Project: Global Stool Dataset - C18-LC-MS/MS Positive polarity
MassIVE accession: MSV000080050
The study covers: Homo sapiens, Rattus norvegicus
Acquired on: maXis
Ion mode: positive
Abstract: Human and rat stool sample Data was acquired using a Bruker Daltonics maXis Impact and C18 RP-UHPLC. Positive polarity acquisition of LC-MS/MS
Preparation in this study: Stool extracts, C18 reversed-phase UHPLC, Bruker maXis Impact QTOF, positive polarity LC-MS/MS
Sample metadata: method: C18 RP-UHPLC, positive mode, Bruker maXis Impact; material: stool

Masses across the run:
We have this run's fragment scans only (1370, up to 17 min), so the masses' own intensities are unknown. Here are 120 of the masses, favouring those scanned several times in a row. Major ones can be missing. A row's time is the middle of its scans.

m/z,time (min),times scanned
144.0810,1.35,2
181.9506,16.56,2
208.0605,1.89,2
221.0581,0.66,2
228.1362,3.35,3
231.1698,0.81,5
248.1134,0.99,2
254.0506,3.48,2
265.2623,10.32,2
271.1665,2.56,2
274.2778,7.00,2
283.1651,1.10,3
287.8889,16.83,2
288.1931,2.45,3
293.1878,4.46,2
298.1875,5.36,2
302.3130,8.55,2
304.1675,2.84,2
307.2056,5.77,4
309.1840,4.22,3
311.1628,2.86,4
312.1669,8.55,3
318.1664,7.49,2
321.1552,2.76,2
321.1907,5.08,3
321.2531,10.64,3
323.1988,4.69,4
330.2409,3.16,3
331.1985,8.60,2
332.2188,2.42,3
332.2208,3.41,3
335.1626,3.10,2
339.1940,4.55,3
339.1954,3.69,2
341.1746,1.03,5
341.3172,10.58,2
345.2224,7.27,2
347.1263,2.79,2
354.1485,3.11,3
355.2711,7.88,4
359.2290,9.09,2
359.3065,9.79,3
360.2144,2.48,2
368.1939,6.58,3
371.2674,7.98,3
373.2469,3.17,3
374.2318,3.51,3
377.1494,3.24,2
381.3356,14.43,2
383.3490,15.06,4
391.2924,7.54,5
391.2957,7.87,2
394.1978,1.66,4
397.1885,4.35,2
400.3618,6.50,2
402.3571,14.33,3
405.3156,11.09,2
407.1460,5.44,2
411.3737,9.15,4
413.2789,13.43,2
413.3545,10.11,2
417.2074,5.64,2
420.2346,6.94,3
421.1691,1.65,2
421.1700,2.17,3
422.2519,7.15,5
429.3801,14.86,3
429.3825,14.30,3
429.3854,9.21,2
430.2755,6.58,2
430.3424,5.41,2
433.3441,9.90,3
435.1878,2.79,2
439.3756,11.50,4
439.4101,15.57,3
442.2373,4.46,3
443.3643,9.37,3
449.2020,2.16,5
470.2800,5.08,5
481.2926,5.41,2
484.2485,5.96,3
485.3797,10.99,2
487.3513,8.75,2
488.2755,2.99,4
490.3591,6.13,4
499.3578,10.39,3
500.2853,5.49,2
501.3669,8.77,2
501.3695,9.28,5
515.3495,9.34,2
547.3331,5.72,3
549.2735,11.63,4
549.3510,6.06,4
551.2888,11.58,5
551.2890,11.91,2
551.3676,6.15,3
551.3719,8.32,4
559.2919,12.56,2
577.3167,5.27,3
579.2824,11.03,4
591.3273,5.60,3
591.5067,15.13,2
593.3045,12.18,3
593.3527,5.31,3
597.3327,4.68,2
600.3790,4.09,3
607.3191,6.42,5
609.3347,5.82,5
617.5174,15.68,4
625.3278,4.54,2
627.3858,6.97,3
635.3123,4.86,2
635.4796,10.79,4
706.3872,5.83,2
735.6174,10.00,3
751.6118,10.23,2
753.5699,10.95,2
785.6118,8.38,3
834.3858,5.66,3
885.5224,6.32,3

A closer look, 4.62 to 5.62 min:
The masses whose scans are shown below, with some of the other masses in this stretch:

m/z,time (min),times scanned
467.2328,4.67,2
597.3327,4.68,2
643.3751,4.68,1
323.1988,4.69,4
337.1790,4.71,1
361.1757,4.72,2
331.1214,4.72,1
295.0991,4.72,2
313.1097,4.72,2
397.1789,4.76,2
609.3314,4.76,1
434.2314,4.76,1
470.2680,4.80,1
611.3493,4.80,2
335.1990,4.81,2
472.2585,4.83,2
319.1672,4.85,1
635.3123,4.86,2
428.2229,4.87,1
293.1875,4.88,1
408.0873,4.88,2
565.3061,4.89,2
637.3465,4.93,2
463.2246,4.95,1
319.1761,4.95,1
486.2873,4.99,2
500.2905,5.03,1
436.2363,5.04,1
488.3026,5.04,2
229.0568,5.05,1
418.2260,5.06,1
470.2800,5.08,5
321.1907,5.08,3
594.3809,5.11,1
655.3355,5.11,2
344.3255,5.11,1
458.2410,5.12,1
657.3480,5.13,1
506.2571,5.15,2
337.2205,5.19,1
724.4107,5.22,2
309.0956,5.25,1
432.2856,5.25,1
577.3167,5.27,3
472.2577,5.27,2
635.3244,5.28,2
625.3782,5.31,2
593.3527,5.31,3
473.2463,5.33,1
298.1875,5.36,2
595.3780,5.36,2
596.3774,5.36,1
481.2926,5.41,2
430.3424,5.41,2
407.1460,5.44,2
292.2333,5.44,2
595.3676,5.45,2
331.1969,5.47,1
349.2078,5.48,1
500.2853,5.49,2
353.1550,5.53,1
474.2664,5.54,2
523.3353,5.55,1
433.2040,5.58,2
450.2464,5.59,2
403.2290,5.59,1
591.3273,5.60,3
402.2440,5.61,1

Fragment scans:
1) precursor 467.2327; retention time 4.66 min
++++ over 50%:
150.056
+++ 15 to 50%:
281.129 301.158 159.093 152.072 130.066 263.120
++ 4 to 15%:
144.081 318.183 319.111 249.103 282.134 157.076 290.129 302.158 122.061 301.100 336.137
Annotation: Best ion formula, uncertain: C25H31N4O5+.

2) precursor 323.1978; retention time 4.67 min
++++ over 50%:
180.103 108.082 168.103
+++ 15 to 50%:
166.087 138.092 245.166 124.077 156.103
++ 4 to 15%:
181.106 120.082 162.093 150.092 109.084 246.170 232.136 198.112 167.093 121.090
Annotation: Best ion formula, uncertain: C17H27N2O4+. The call may need more than this one scan.

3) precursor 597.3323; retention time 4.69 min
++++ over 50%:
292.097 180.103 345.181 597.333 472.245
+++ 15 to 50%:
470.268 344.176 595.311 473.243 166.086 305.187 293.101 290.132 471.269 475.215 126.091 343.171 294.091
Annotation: No annotation.

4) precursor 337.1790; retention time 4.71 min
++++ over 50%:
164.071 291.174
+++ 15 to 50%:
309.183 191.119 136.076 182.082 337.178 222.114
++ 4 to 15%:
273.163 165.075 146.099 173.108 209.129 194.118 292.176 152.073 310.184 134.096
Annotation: Candidate ion formulas, none certain: C14H29N2O5S+, score 0.56. If right, neutral C14H28N2O5S, [M+H]+. If C14H29N2O5S+: fragment formulas: 309.183 C13H29N2O4S+, 291.174 C13H27N2O3S+, 273.163 C13H25N2O2S+, 209.129 C11H17N2O2+, 194.118 C11H16NO2+, 191.119 C11H15N2O+, 182.082 C9H12NO3+, 173.108 C11H13N2+, 164.071 C9H10NO2+, 152.073 C5H14NO2S+, 146.099 C7H16NS+, 136.076 C8H10NO+, 134.096 C9H12N+. Mass differences fit CO to 309.183, CH2O2 to 291.174, CH2O2 + H2O to 273.163.

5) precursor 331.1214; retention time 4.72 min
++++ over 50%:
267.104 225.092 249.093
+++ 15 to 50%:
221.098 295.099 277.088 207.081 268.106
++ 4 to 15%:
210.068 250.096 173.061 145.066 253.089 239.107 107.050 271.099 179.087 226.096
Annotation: Candidate ion formulas, none certain: C16H19N4O2S+, score 0.47. Mass differences fit 2 H2O to 295.099, 3 H2O to 277.088, CH2O2 + H2O to 267.104.

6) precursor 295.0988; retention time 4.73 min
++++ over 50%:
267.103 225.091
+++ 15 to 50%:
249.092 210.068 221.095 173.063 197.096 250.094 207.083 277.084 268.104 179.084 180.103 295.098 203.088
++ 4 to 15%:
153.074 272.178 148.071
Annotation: Best ion formula, uncertain: C18H15O4+. A better scan would help confirm this.

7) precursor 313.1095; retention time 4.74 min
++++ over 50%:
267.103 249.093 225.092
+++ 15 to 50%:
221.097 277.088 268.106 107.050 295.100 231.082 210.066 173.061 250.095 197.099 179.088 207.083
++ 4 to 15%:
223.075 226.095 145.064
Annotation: Likely formula C18H16O5 ([M+H]+, ion C18H17O5+). Confidence 0.89.
Peaks: 277.088 = C18H13O3+ loss of 2 H2O; 267.103 = C17H15O3+ loss of CH2O2; 231.082 = C17H11O+; 225.092 = C15H13O2+ loss of C3H4O3; 223.075 = C15H11O2+ loss of C3H6O3; 221.097 = C16H13O+ loss of C2H4O4; 173.061 = C11H9O2+; 145.064 = C10H9O+; 107.050 = C7H7O+

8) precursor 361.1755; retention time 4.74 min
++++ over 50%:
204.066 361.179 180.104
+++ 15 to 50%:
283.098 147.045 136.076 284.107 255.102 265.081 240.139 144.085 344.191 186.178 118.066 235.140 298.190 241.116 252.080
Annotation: Fragments with one fitting formula: 136.076 C8H10NO+, 118.066 C8H8N+. Commonly read as 136.076 (tyrosine immonium), though other structures fit.

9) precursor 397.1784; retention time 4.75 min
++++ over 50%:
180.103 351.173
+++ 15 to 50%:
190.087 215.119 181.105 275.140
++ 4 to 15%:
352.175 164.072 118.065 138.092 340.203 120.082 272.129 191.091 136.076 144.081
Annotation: Tentatively Benazeprilat, O=C(O)CN1C(=O)C(NC(CCc2ccccc2)C(=O)O)CCc2ccccc21 or a related isomer (C22H24N2O5, [M+H]+). A better scan would help confirm this. Confidence 0.56.
Peaks: 275.140 = C15H19N2O3+; 272.129 = C16H18NO3+; 215.119 = C13H15N2O+; 190.087 = C11H12NO2+; 180.103 = C10H14NO2+; 144.081 = C10H10N+; 138.092 = C8H12NO+; 136.076 = C8H10NO+; 120.082 = C8H10N+; 118.065 = C8H8N+

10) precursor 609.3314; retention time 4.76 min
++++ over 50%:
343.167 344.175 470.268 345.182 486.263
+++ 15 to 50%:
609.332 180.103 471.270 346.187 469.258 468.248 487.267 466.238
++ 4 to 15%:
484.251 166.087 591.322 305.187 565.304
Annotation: Best ion formula, uncertain: C33H45N4O7+. Confidence 0.59.
Peaks: 609.332 = precursor; 565.304 = C31H41N4O6+ loss of C2H4O; 470.268 = C31H36NO3+; 469.258 = C28H37O6+; 468.248 = C26H34N3O5+; 466.238 = C31H32NO3+; 344.175 = C22H22N3O+; 343.167 = C24H23O2+; 180.103 = C10H14NO2+; 166.087 = C9H12NO2+

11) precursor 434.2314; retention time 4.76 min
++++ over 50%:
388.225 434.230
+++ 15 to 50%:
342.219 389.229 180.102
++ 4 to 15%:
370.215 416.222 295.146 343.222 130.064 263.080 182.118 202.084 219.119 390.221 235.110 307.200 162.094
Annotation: Best ion formula, uncertain: C27H32NO4+. Confidence 0.59.
Peaks: 434.230 = precursor; 416.222 = C27H30NO3+ loss of H2O; 388.225 = C26H30NO2+ loss of CH2O2; 370.215 = C26H28NO+ loss of CH2O2 + H2O; 342.219 = C25H28N+ loss of C2H4O4; 235.110 = C17H15O+; 202.084 = C12H12NO2+; 182.118 = C10H16NO2+; 180.102 = C10H14NO2+; 130.064 = C9H8N+

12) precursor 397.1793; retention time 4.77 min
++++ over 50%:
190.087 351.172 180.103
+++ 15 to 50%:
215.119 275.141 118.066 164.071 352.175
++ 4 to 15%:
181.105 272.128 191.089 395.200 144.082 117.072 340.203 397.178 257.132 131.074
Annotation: Benazeprilat, O=C(O)CN1C(=O)C(NC(CCc2ccccc2)C(=O)O)CCc2ccccc21 or a close isomer (C22H24N2O5, [M+H]+). Confidence 0.93. Class: Carboxylic acids and derivatives.
Peaks: 397.178 = precursor; 351.172 = C21H23N2O3+ loss of CH2O2; 275.141 = C20H19O+; 272.128 = C16H18NO3+; 257.132 = C20H17+; 215.119 = C13H15N2O+; 190.087 = C11H12NO2+; 180.103 = C10H14NO2+; 164.071 = C9H10NO2+; 144.082 = C10H10N+

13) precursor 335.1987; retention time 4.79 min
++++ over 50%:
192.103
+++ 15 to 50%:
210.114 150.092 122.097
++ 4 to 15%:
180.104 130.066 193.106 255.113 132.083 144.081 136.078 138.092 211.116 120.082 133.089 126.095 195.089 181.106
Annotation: Fragments with one fitting formula: 144.081 C10H10N+, 138.092 C8H12NO+, 130.066 C9H8N+, 122.097 C8H12N+.

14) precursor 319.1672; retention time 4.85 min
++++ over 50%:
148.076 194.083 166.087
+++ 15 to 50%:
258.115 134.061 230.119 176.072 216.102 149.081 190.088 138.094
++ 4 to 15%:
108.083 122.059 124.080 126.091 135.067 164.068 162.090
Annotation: Likely formula C17H22N2O4 ([M+H]+, ion C17H23N2O4+). A better scan would help confirm this. Confidence 0.71.
Peaks: 216.102 = C13H14NO2+; 166.087 = C9H12NO2+; 162.090 = C10H12NO+; 148.076 = C9H10NO+; 134.061 = C8H8NO+; 126.091 = C7H12NO+; 122.059 = C7H8NO+
Candidates for C17H22N2O4 [M+H]+, with the chance of each: CCc1c(Cc2[nH]c(C(=O)O)c(C)c2CC)[nH]c(C(=O)O)c1C (10%); other (90%)

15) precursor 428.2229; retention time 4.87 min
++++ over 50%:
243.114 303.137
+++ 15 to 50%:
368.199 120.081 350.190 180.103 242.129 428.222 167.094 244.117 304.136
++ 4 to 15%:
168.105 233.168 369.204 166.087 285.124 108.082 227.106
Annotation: Mass differences fit C2H4O2 to 368.199. Fragments with one fitting formula: 120.081 C8H10N+. Commonly read as 120.081 (phenylalanine immonium), though other structures fit.

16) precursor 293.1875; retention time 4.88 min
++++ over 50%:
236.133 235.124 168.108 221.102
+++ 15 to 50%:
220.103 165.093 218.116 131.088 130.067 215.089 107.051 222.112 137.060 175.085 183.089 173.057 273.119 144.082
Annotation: Not annotated.

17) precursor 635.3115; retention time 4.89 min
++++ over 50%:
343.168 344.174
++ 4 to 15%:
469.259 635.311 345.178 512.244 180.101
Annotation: Best ion formula, uncertain: C34H43N4O8+. Confidence 0.53.
Peaks: 635.311 = precursor; 512.244 = C32H34NO5+; 344.174 = C22H22N3O+; 343.168 = C24H23O2+; 180.101 = C10H14NO2+

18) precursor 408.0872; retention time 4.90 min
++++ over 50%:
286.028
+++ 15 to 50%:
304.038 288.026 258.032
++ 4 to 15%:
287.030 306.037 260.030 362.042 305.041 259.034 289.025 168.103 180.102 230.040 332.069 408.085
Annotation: Likely formula C19H18ClNO7 ([M+H]+, ion C19H19ClNO7+). Confidence 0.80. Class: Benzene and substituted derivatives. A better scan would help confirm this.
Peaks: 408.085 = precursor; 362.042 = C17H13ClNO6+ loss of C2H6O; 332.069 = C17H15ClNO4+ loss of C2H4O3; 306.037 = C11H13ClNO7+; 304.038 = C15H11ClNO4+; 289.025 = C15H10ClO4+; 288.026 = C11H11ClNO6+; 286.028 = C15H9ClNO3+; 260.030 = C10H11ClNO5+; 258.032 = C14H9ClNO2+; 180.102 = C10H14NO2+; 168.103 = C9H14NO2+
Candidates for C19H18ClNO7 [M+H]+, with the chance of each: CCOC(=O)c1c(COCC(=O)O)nc(C)c(C(=O)O)c1-c1ccccc1Cl (36%); other (64%)

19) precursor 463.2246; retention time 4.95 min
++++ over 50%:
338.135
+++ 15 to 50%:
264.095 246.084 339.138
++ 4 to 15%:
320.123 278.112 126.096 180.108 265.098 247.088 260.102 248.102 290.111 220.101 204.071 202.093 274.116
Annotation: Not annotated.

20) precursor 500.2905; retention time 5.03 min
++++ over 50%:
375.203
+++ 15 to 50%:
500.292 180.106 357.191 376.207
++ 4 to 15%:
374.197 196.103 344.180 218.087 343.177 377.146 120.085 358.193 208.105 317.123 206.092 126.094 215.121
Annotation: Best ion formula, uncertain: C31H38N3O3+. Confidence 0.51.
Peaks: 500.292 = precursor; 375.203 = C24H27N2O2+; 206.092 = C10H12N3O2+

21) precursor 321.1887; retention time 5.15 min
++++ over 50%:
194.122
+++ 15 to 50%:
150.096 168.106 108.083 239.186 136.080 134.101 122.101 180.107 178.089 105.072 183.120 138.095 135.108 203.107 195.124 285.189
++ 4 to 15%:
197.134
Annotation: No confident match or formula.

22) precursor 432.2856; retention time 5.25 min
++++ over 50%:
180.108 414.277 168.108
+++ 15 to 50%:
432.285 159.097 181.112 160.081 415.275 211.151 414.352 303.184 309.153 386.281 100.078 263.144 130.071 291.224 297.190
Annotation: Mass differences fit H2O to 414.277, CH2O2 to 386.281.

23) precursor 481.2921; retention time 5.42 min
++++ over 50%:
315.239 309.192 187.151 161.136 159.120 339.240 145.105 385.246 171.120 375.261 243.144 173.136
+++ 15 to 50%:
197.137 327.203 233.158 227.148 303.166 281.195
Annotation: Best ion formula, uncertain: C28H42NaO5+. This ion alone may not settle the call. Much of the strong signal is not assigned to this ion.

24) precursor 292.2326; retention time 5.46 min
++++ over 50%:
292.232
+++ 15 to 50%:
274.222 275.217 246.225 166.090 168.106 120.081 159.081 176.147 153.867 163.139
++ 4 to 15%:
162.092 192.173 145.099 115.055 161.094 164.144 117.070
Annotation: Mass differences fit H2O to 274.222, CH2O2 to 246.225.

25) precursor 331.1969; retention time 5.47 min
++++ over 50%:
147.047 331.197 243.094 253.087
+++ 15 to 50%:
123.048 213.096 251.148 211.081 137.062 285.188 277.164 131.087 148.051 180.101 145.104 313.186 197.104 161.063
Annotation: Mass differences fit H2O to 313.186, 3 H2O to 277.164.

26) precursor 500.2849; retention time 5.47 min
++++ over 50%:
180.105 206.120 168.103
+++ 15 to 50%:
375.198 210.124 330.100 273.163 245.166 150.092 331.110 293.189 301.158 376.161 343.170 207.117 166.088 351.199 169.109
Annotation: Fragments with one fitting formula: 150.092 C9H12NO+.

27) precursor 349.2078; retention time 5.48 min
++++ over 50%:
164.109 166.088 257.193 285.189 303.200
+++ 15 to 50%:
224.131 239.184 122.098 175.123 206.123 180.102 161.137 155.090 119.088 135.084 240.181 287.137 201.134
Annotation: Unassigned.

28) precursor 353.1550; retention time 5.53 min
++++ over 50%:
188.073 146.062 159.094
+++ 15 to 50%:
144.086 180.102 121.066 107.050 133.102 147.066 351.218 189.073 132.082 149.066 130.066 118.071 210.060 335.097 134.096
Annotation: Fragments with one fitting formula: 134.096 C9H12N+, 133.102 C10H13+.

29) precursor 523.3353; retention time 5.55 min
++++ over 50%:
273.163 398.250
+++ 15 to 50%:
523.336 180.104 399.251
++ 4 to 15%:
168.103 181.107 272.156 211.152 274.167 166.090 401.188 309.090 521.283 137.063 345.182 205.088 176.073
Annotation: Unassigned.

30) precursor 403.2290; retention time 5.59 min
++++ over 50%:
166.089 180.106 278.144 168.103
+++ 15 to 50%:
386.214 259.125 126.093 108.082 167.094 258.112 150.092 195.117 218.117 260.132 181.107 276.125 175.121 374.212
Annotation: Fragments with one fitting formula: 150.092 C9H12NO+.

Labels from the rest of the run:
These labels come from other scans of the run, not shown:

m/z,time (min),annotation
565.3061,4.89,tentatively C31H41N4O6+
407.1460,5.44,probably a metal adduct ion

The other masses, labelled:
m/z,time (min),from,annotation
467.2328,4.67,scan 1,tentatively C25H31N4O5+
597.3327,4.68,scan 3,unlabelled
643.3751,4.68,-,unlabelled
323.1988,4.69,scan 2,tentatively C17H27N2O4+
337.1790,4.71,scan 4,unlabelled
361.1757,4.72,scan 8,unlabelled
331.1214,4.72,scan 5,unlabelled
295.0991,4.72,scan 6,tentatively C18H15O4+
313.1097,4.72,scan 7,probably C18H16O5 [M+H]+
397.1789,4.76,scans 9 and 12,"Benazeprilat or an isomer, C22H24N2O5 [M+H]+"
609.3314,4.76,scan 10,tentatively C33H45N4O7+
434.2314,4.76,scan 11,tentatively C27H32NO4+
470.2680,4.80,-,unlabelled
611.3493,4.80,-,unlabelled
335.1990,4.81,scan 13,unlabelled
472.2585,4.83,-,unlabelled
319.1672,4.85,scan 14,probably C17H22N2O4 [M+H]+
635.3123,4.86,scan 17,tentatively C34H43N4O8+
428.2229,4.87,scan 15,unlabelled
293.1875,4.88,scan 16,unlabelled
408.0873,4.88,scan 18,probably C19H18ClNO7 [M+H]+
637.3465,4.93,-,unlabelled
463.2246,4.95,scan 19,unlabelled
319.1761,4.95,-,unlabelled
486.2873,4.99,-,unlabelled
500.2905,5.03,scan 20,tentatively C31H38N3O3+
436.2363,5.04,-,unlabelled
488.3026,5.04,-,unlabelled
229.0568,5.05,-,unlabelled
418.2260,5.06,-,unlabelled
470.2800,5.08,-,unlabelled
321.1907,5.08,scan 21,unlabelled
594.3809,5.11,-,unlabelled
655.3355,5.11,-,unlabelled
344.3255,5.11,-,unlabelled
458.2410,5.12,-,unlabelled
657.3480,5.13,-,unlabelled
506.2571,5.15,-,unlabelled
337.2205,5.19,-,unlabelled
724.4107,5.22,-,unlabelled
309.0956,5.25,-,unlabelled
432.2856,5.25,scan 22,unlabelled
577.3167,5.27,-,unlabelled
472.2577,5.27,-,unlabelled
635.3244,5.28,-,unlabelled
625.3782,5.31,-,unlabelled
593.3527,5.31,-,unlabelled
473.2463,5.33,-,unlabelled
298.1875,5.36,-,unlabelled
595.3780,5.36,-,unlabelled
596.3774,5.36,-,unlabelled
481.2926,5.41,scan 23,tentatively C28H42NaO5+ (the spectrum may be mixed)
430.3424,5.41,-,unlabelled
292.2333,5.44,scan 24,unlabelled
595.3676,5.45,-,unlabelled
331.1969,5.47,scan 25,unlabelled
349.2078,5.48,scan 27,unlabelled
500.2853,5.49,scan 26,unlabelled
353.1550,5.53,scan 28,unlabelled
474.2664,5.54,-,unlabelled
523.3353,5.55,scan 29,unlabelled
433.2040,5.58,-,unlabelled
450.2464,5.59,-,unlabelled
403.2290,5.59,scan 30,unlabelled
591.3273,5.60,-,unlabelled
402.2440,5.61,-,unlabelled